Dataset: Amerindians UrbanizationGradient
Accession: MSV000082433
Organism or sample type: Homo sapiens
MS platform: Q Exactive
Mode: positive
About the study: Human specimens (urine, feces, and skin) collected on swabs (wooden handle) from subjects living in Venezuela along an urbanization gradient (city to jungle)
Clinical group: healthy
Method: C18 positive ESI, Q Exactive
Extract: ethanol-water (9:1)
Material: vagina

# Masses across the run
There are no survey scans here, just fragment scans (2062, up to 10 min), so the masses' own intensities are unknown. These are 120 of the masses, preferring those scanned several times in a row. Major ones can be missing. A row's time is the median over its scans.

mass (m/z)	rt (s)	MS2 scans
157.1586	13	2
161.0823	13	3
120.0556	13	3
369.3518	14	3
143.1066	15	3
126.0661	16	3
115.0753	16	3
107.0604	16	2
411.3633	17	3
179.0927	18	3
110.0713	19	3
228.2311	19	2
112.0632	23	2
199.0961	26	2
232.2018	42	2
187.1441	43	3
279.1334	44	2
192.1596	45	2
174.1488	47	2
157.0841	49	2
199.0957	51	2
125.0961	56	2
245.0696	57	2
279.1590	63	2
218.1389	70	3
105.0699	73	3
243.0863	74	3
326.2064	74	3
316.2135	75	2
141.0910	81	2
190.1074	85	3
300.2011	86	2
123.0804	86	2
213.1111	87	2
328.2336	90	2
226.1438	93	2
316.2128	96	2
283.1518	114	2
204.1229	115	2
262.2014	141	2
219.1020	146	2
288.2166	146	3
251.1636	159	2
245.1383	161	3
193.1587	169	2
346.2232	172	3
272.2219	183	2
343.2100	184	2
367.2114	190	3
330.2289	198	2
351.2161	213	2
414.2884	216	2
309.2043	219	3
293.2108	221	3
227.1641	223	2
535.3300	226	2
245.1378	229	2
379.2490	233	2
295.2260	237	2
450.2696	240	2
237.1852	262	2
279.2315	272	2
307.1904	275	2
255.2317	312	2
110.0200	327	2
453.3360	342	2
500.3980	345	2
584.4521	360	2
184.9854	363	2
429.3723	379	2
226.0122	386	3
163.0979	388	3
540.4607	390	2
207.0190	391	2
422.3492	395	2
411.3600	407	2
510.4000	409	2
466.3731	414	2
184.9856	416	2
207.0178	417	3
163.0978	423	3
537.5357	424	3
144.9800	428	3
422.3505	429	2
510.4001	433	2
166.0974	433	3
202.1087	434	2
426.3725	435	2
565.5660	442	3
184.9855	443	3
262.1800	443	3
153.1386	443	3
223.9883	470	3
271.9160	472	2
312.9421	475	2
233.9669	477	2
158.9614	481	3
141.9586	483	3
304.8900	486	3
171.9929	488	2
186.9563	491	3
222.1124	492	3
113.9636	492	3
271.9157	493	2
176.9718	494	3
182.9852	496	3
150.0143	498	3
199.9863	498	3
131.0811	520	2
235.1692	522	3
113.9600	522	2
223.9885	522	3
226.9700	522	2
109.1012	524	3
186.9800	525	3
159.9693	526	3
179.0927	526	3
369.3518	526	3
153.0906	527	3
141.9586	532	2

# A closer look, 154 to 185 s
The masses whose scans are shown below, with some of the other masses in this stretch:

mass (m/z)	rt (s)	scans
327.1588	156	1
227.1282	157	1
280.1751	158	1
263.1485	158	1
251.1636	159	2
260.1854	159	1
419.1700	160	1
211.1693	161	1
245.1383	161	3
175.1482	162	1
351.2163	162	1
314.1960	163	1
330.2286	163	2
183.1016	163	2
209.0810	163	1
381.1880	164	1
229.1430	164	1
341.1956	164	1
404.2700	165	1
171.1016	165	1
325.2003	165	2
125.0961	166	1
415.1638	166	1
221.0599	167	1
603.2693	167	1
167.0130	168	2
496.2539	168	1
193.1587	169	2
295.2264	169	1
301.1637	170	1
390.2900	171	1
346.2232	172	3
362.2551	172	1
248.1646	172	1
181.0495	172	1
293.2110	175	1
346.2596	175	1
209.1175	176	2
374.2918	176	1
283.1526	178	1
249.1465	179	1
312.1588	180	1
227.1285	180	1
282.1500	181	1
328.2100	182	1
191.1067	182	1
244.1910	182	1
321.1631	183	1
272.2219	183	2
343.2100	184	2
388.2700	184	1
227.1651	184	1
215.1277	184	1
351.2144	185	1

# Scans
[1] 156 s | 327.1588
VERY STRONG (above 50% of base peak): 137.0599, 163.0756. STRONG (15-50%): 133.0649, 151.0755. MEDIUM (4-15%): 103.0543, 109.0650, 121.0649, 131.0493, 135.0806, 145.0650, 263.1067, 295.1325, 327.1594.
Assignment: Composition C20H23O4+; not identified further. Confidence 1.00.
Fragment ions:
- 327.1594: C20H23O4+ precursor
- 295.1325: C19H19O3+
- 263.1067: C18H15O2+
- 163.0756: C10H11O2+
- 151.0755: C9H11O2+
- 145.0650: C10H9O+
- 137.0599: C8H9O2+
- 135.0806: C9H11O+
- 133.0649: C9H9O+
- 131.0493: C9H7O+
- 121.0649: C8H9O+
- 109.0650: C7H9O+
- 103.0543: C8H7+

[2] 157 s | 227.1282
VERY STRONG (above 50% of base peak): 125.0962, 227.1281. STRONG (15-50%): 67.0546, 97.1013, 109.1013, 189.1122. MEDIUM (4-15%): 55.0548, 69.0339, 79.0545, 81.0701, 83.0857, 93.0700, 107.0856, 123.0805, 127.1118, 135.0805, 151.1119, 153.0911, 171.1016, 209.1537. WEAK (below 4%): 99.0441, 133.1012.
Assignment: Composition C12H19O4+; not identified further. Confidence 1.00.
Fragment ions:
- 227.1281: C12H19O4+ precursor
- 189.1122: C9H17O4+
- 171.1016: C9H15O3+
- 153.0911: C9H13O2+
- 151.1119: C10H15O+
- 135.0805: C9H11O+
- 133.1012: C10H13+
- 127.1118: C8H15O+
- 125.0962: C8H13O+
- 123.0805: C8H11O+
- 109.1013: C8H13+
- 107.0856: C8H11+
- 99.0441: C5H7O2+
- 97.1013: C7H13+
- 93.0700: C7H9+
- 83.0857: C6H11+
- 81.0701: C6H9+
- 79.0545: C6H7+
- 69.0339: C4H5O+
- 67.0546: C5H7+
- 55.0548: C4H7+

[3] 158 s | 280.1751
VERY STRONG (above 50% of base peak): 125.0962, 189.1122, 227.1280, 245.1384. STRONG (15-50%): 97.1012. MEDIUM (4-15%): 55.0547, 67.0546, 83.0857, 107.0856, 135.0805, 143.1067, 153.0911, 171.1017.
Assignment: Likely formula C12H22O6 ([M+NH4]+, ion C12H26NO6+). Confidence 1.00.
Fragment ions:
- 245.1384: C12H21O5+
- 227.1280: C12H19O4+
- 189.1122: C9H17O4+
- 171.1017: C9H15O3+
- 153.0911: C9H13O2+
- 143.1067: C8H15O2+
- 135.0805: C9H11O+
- 125.0962: C8H13O+
- 107.0856: C8H11+
- 97.1012: C7H13+
- 83.0857: C6H11+
- 67.0546: C5H7+
- 55.0547: C4H7+

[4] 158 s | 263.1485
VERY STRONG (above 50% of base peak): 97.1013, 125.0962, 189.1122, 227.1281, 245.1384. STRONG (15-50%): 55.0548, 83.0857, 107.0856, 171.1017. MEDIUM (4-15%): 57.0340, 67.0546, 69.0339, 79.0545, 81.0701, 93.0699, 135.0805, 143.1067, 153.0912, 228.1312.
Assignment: Appears at about the same time as scan 3, and the two masses fit one molecule, C12H22O6, as [M+NH4]+ there and [M+H]+ here. Probably MG 9:1;O2, C12H22O6, as [M+H]+. Confidence 0.78.
Fragment ions:
- 245.1384: C12H21O5+
- 227.1281: C12H19O4+
- 189.1122: C9H17O4+
- 171.1017: C9H15O3+
- 153.0912: C9H13O2+
- 143.1067: C8H15O2+
- 135.0805: C9H11O+
- 125.0962: C8H13O+
- 107.0856: C8H11+
- 97.1013: C7H13+
- 93.0699: C7H9+
- 83.0857: C6H11+
- 81.0701: C6H9+
- 79.0545: C6H7+
- 69.0339: C4H5O+
- 67.0546: C5H7+
- 57.0340: C3H5O+
- 55.0548: C4H7+

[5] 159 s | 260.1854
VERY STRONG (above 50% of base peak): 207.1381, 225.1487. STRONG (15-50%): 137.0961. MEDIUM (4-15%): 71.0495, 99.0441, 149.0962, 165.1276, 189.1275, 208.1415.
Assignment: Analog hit: a known compound | CC(C)(O)C1CC=C(CCO)C(O)C1 | [M+NH4]+ | delta +42.0106 | +C2H2O. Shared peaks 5, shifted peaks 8. Ion C13H26NO4+, neutral C13H22O4. The formula is firmer than the structure.
Fragment ions:
- 225.1487: C13H21O3+
- 207.1381: C13H19O2+
- 189.1275: C13H17O+
- 165.1276: C11H17O+
- 149.0962: C10H13O+
- 137.0961: C9H13O+

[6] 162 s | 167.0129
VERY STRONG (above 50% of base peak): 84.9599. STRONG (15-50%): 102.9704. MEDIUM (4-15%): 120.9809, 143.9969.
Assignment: Likely inorganic or metal-containing ion. Confidence 0.80.

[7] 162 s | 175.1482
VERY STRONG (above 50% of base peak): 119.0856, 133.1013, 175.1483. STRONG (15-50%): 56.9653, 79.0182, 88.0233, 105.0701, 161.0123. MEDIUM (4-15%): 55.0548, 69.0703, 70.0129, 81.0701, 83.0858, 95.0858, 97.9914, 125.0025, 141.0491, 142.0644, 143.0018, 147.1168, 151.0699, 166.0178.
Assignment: Composition C13H19+; not identified further.

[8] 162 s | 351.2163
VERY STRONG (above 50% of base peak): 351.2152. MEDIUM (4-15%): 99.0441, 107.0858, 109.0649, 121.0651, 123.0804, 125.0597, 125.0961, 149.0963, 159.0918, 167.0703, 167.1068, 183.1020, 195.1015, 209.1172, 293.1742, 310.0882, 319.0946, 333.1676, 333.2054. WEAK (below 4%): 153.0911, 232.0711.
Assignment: Composition C20H31O5+; not identified further. This scan alone may not settle the call. Confidence 0.98.
Fragment ions:
- 351.2152: C20H31O5+ precursor
- 333.2054: C20H29O4+
- 293.1742: C17H25O4+
- 209.1172: C12H17O3+
- 195.1015: C11H15O3+
- 183.1020: C10H15O3+
- 167.1068: C10H15O2+
- 167.0703: C9H11O3+
- 153.0911: C9H13O2+
- 149.0963: C10H13O+
- 125.0961: C8H13O+
- 125.0597: C7H9O2+
- 123.0804: C8H11O+
- 121.0651: C8H9O+
- 109.0649: C7H9O+
- 107.0858: C8H11+
- 99.0441: C5H7O2+

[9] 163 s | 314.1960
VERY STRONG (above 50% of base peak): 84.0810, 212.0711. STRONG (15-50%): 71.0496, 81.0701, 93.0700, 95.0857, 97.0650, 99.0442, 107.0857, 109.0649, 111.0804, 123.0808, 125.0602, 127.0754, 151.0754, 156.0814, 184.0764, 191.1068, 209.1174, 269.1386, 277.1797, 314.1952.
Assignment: Precursor loses C2H7N to 269.1386. Low-mass fragments fit 156.0814 C11H10N+, 125.0602 C7H9O2+, 123.0808 C8H11O+, 107.0857 C8H11+, 95.0857 C7H11+, 93.0700 C7H9+, 84.0810 C5H10N+, 81.0701 C6H9+, 71.0496 C4H7O+. No confident formula. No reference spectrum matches.

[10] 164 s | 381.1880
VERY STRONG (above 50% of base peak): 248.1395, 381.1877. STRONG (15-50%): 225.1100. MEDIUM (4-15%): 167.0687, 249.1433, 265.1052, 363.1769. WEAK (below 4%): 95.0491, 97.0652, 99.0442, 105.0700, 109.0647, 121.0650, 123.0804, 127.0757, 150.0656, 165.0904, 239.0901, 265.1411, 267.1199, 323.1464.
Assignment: Likely formula C18H30O7 ([M+Na]+, ion C18H30NaO7+). This scan alone may not settle the call. Confidence 0.71.
Fragment ions:
- 381.1877: C18H30NaO7+ precursor
- 363.1769: C18H28NaO6+
- 323.1464: C15H24NaO6+
- 267.1199: C12H20NaO5+
- 265.1411: C13H22NaO4+
- 265.1052: C12H18NaO5+
- 239.0901: C10H16NaO5+
- 225.1100: C10H18NaO4+
- 167.0687: C7H12NaO3+
- 165.0904: C10H13O2+
- 127.0757: C7H11O2+
- 123.0804: C8H11O+
- 121.0650: C8H9O+
- 109.0647: C7H9O+
- 105.0700: C8H9+
- 99.0442: C5H7O2+
- 97.0652: C6H9O+
- 95.0491: C6H7O+

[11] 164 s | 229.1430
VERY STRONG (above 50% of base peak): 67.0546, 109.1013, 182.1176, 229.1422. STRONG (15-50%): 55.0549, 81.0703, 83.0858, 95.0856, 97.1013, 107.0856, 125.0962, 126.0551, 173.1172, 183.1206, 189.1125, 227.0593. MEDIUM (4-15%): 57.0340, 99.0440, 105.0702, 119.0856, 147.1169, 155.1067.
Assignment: Likely formula C12H20O4 ([M+H]+, ion C12H21O4+). Confidence 0.85.
Fragment ions:
- 229.1422: C12H21O4+ precursor
- 189.1125: C9H17O4+
- 173.1172: C9H17O3+
- 155.1067: C9H15O2+
- 147.1169: C11H15+
- 125.0962: C8H13O+
- 119.0856: C9H11+
- 109.1013: C8H13+
- 107.0856: C8H11+
- 105.0702: C8H9+
- 99.0440: C5H7O2+
- 97.1013: C7H13+
- 95.0856: C7H11+
- 83.0858: C6H11+
- 81.0703: C6H9+
- 67.0546: C5H7+
- 57.0340: C3H5O+
- 55.0549: C4H7+
Structure candidates for C12H20O4 [M+H]+, most likely first:
- 1,5-dioxacyclotetradecane-6,14-dione, O=C1CCCCCCCC(=O)OCCCO1, p=0.19
- 2-methyl-1,4-dioxacyclotridecane-5,13-dione, CC1COC(=O)CCCCCCCC(=O)O1, p=0.12
- other, p=0.69

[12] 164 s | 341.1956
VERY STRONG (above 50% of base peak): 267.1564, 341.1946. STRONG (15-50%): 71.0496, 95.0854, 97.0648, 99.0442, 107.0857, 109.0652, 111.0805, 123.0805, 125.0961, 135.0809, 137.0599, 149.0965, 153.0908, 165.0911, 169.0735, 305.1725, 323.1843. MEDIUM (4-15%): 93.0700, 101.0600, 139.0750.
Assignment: Composition C18H29O6+; not identified further. This scan alone may not settle the call. Confidence 0.91.
Fragment ions:
- 341.1946: C18H29O6+ precursor
- 323.1843: C18H27O5+
- 165.0911: C10H13O2+
- 153.0908: C9H13O2+
- 149.0965: C10H13O+
- 139.0750: C8H11O2+
- 137.0599: C8H9O2+
- 135.0809: C9H11O+
- 125.0961: C8H13O+
- 123.0805: C8H11O+
- 111.0805: C7H11O+
- 109.0652: C7H9O+
- 107.0857: C8H11+
- 101.0600: C5H9O2+
- 99.0442: C5H7O2+
- 97.0648: C6H9O+
- 95.0854: C7H11+
- 93.0700: C7H9+
- 71.0496: C4H7O+

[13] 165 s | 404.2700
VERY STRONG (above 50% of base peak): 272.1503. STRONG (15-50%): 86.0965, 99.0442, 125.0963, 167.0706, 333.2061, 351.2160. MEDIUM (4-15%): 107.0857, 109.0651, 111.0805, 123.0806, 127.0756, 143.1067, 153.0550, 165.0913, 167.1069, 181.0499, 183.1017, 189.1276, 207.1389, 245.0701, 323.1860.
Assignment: Low-mass fragments fit 153.0550 C8H9O3+, 127.0756 C7H11O2+, 109.0651 C7H9O+, 107.0857 C8H11+, 86.0965 C5H12N+. No confident formula. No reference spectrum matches.

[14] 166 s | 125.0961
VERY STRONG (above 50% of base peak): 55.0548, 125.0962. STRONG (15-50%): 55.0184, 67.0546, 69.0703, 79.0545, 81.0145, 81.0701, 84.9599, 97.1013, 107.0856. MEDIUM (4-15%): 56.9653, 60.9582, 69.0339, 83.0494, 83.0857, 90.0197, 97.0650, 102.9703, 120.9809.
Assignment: Likely formula C8H12O ([M+H]+, ion C8H13O+). Confidence 0.79.
Fragment ions:
- 125.0962: C8H13O+ precursor
- 107.0856: C8H11+
- 97.1013: C7H13+
- 97.0650: C6H9O+
- 83.0857: C6H11+
- 83.0494: C5H7O+
- 81.0701: C6H9+
- 79.0545: C6H7+
- 69.0703: C5H9+
- 69.0339: C4H5O+
- 67.0546: C5H7+
- 55.0548: C4H7+
- 55.0184: C3H3O+

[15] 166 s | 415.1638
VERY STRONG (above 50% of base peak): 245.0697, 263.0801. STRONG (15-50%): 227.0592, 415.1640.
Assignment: Level 4: C18H20FN8O3+.
Fragment ions:
- 415.1640: C18H20FN8O3+ precursor
- 245.0697: C9H6FN8+

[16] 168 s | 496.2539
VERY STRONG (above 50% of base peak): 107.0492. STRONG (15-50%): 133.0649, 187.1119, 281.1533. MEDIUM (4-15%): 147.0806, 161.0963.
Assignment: [M+NH4]+ of C25H34O9; a weak lead is OCC1OC(OC(CCc2ccc(O)cc2)CC(O)CCc2ccc(O)cc2)C(O)C(O)C1O or something close to it. Confidence 0.52.
Fragment ions:
- 187.1119: C13H15O+
- 161.0963: C11H13O+
- 147.0806: C10H11O+
- 133.0649: C9H9O+
- 107.0492: C7H7O+

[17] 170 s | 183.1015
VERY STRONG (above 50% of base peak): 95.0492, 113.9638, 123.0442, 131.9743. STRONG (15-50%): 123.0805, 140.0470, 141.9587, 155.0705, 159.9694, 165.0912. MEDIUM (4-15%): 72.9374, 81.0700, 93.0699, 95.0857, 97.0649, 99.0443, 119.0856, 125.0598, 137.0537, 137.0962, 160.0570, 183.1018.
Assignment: Likely formula C10H14O3 ([M+H]+, ion C10H15O3+). Confidence 0.80.
Fragment ions:
- 183.1018: C10H15O3+ precursor
- 165.0912: C10H13O2+
- 155.0705: C8H11O3+
- 140.0470: C7H8O3+•
- 137.0962: C9H13O+
- 125.0598: C7H9O2+
- 123.0805: C8H11O+
- 123.0442: C7H7O2+
- 119.0856: C9H11+
- 99.0443: C5H7O2+
- 97.0649: C6H9O+
- 95.0857: C7H11+
- 95.0492: C6H7O+
- 93.0699: C7H9+
- 81.0700: C6H9+

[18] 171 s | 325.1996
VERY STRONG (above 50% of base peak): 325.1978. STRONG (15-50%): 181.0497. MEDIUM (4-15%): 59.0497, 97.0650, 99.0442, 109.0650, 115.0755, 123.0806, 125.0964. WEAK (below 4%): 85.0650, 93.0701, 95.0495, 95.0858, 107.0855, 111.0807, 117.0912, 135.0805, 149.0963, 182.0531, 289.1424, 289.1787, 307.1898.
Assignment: Precursor loses H2O to 307.1898, 2 H2O to 289.1787. Candidate ion formulas, none certain: C18H29O5+, score 0.84. Assuming C18H29O5+: assigned product ions: 307.1898 C18H27O4+, 289.1787 C18H25O3+, 181.0497 C9H9O4+, 149.0963 C10H13O+, 135.0805 C9H11O+, 125.0964 C8H13O+, 123.0806 C8H11O+, 117.0912 C6H13O2+, 115.0755 C6H11O2+, 111.0807 C7H11O+, 109.0650 C7H9O+, 107.0855 C8H11+, 99.0442 C5H7O2+, 97.0650 C6H9O+, 95.0858 C7H11+, 95.0495 C6H7O+, 93.0701 C7H9+, 85.0650 C5H9O+, 59.0497 C3H7O+. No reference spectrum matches.

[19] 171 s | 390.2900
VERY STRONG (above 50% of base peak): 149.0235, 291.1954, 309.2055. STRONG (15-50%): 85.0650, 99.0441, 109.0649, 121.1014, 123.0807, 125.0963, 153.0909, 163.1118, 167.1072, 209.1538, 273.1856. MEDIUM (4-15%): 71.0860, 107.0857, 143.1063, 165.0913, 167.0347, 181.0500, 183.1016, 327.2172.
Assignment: Low-mass fragments fit 107.0857 C8H11+, 85.0650 C5H9O+, 71.0860 C5H11+. No confident formula. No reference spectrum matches.

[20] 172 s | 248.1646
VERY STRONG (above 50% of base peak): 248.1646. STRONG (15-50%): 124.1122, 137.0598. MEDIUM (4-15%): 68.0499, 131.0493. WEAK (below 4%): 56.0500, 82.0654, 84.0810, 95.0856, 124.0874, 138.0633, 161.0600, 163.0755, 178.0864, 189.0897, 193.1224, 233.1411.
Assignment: Likely formula C15H21NO2 ([M+H]+, ion C15H22NO2+). Confidence 0.78.
Fragment ions:
- 248.1646: C15H22NO2+ precursor
- 233.1411: C14H19NO2+•
- 193.1224: C12H17O2+
- 178.0864: C10H12NO2+
- 163.0755: C10H11O2+
- 161.0600: C10H9O2+
- 137.0598: C8H9O2+
- 131.0493: C9H7O+
- 124.1122: C8H14N+
- 95.0856: C7H11+
- 84.0810: C5H10N+
- 82.0654: C5H8N+
- 68.0499: C4H6N+
- 56.0500: C3H6N+

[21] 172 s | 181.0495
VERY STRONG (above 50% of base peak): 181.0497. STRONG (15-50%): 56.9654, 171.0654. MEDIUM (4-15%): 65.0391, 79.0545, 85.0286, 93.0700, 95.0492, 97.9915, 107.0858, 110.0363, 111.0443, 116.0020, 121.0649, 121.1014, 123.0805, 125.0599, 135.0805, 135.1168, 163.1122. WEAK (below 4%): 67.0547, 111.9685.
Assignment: Composition C9H9O4+; not identified further. This scan alone may not settle the call.

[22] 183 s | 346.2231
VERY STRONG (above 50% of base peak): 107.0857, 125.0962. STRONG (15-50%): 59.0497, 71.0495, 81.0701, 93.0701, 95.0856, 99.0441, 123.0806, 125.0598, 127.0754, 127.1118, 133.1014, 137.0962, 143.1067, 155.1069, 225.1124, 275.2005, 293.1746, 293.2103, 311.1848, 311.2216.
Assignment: Likely formula C17H28O6 ([M+NH4]+, ion C17H32NO6+). Confidence 0.84.
Fragment ions:
- 311.1848: C17H27O5+
- 293.1746: C17H25O4+
- 155.1069: C9H15O2+
- 143.1067: C8H15O2+
- 137.0962: C9H13O+
- 133.1014: C10H13+
- 127.1118: C8H15O+
- 127.0754: C7H11O2+
- 125.0962: C8H13O+
- 125.0598: C7H9O2+
- 123.0806: C8H11O+
- 107.0857: C8H11+
- 99.0441: C5H7O2+
- 95.0856: C7H11+
- 93.0701: C7H9+
- 81.0701: C6H9+
- 71.0495: C4H7O+
- 59.0497: C3H7O+

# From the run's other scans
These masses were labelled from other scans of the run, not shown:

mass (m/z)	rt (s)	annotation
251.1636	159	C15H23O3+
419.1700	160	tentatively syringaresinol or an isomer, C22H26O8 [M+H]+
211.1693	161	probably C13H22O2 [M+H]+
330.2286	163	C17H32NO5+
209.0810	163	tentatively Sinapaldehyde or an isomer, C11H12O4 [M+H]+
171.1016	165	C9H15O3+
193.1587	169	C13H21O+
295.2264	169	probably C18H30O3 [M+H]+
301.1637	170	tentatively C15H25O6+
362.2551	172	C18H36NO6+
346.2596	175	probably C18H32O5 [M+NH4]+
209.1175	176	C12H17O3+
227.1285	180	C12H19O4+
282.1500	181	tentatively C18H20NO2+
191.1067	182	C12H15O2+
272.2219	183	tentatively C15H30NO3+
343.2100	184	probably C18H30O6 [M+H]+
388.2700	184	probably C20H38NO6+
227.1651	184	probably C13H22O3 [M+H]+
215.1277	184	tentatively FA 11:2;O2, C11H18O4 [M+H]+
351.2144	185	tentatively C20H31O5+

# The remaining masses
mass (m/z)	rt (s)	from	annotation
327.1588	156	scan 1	C20H23O4+
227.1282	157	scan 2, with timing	probably [M+H-2H2O]+ of the molecule that gives 263.1485 (likely MG 9:1;O2)
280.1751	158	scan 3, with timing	probably [M+NH4]+ of the molecule that gives 263.1485 (likely MG 9:1;O2)
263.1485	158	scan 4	likely MG 9:1;O2, C12H22O6 [M+H]+
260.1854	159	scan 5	probably C13H22O4 [M+NH4]+
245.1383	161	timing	probably [M+H-H2O]+ of the molecule that gives 263.1485 (likely MG 9:1;O2)
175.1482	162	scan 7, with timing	probably [M+H-2H2O]+ of the molecule that gives 211.1693 (C13H22O2)
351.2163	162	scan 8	probably C20H31O5+
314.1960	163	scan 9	unknown
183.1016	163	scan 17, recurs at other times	probably C10H14O3 [M+H]+ (perhaps background, or a peak's tail)
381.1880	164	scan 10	probably C18H30O7 [M+Na]+
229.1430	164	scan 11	probably C12H20O4 [M+H]+
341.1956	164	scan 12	probably C18H29O6+
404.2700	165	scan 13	unknown
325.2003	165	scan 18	unknown
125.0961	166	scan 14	probably C8H12O [M+H]+
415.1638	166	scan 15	C18H20FN8O3+
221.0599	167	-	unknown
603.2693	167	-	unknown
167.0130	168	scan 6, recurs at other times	probably an inorganic or metal-containing ion (perhaps background, or a peak's tail)
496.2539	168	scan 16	tentatively OCC1OC(OC(CCc2ccc(O)cc2)CC(O)CCc2ccc(O)cc2)C(O)C(O)C1O or an isomer, C25H34O9 [M+NH4]+
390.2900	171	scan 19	unknown
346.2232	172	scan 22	probably C17H28O6 [M+NH4]+
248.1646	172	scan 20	probably C15H21NO2 [M+H]+
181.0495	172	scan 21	probably C9H9O4+
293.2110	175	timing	probably [M+H-2H2O]+ of the molecule that gives 346.2596 (C18H32O5)
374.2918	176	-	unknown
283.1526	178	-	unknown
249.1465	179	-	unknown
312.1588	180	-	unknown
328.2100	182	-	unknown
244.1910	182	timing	probably [M+NH4]+ of the molecule that gives 227.1651 (C13H22O3)
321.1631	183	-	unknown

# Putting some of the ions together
- At 158 s, 4 masses probably come from one molecule, likely MG 9:1;O2 (C12H22O6): 263.1485 [M+H]+, 280.1751 [M+NH4]+, 245.1383 [M+H-H2O]+ and 227.1282 [M+H-2H2O]+.
- At 161 s, 2 masses probably come from one molecule, C13H22O2: 211.1693 [M+H]+ and 175.1482 [M+H-2H2O]+.
- At 175 s, 2 masses probably come from one molecule, C18H32O5: 346.2596 [M+NH4]+ and 293.2110 [M+H-2H2O]+.
- At 184 s, 2 masses probably come from one molecule, C13H22O3: 227.1651 [M+H]+ and 244.1910 [M+NH4]+.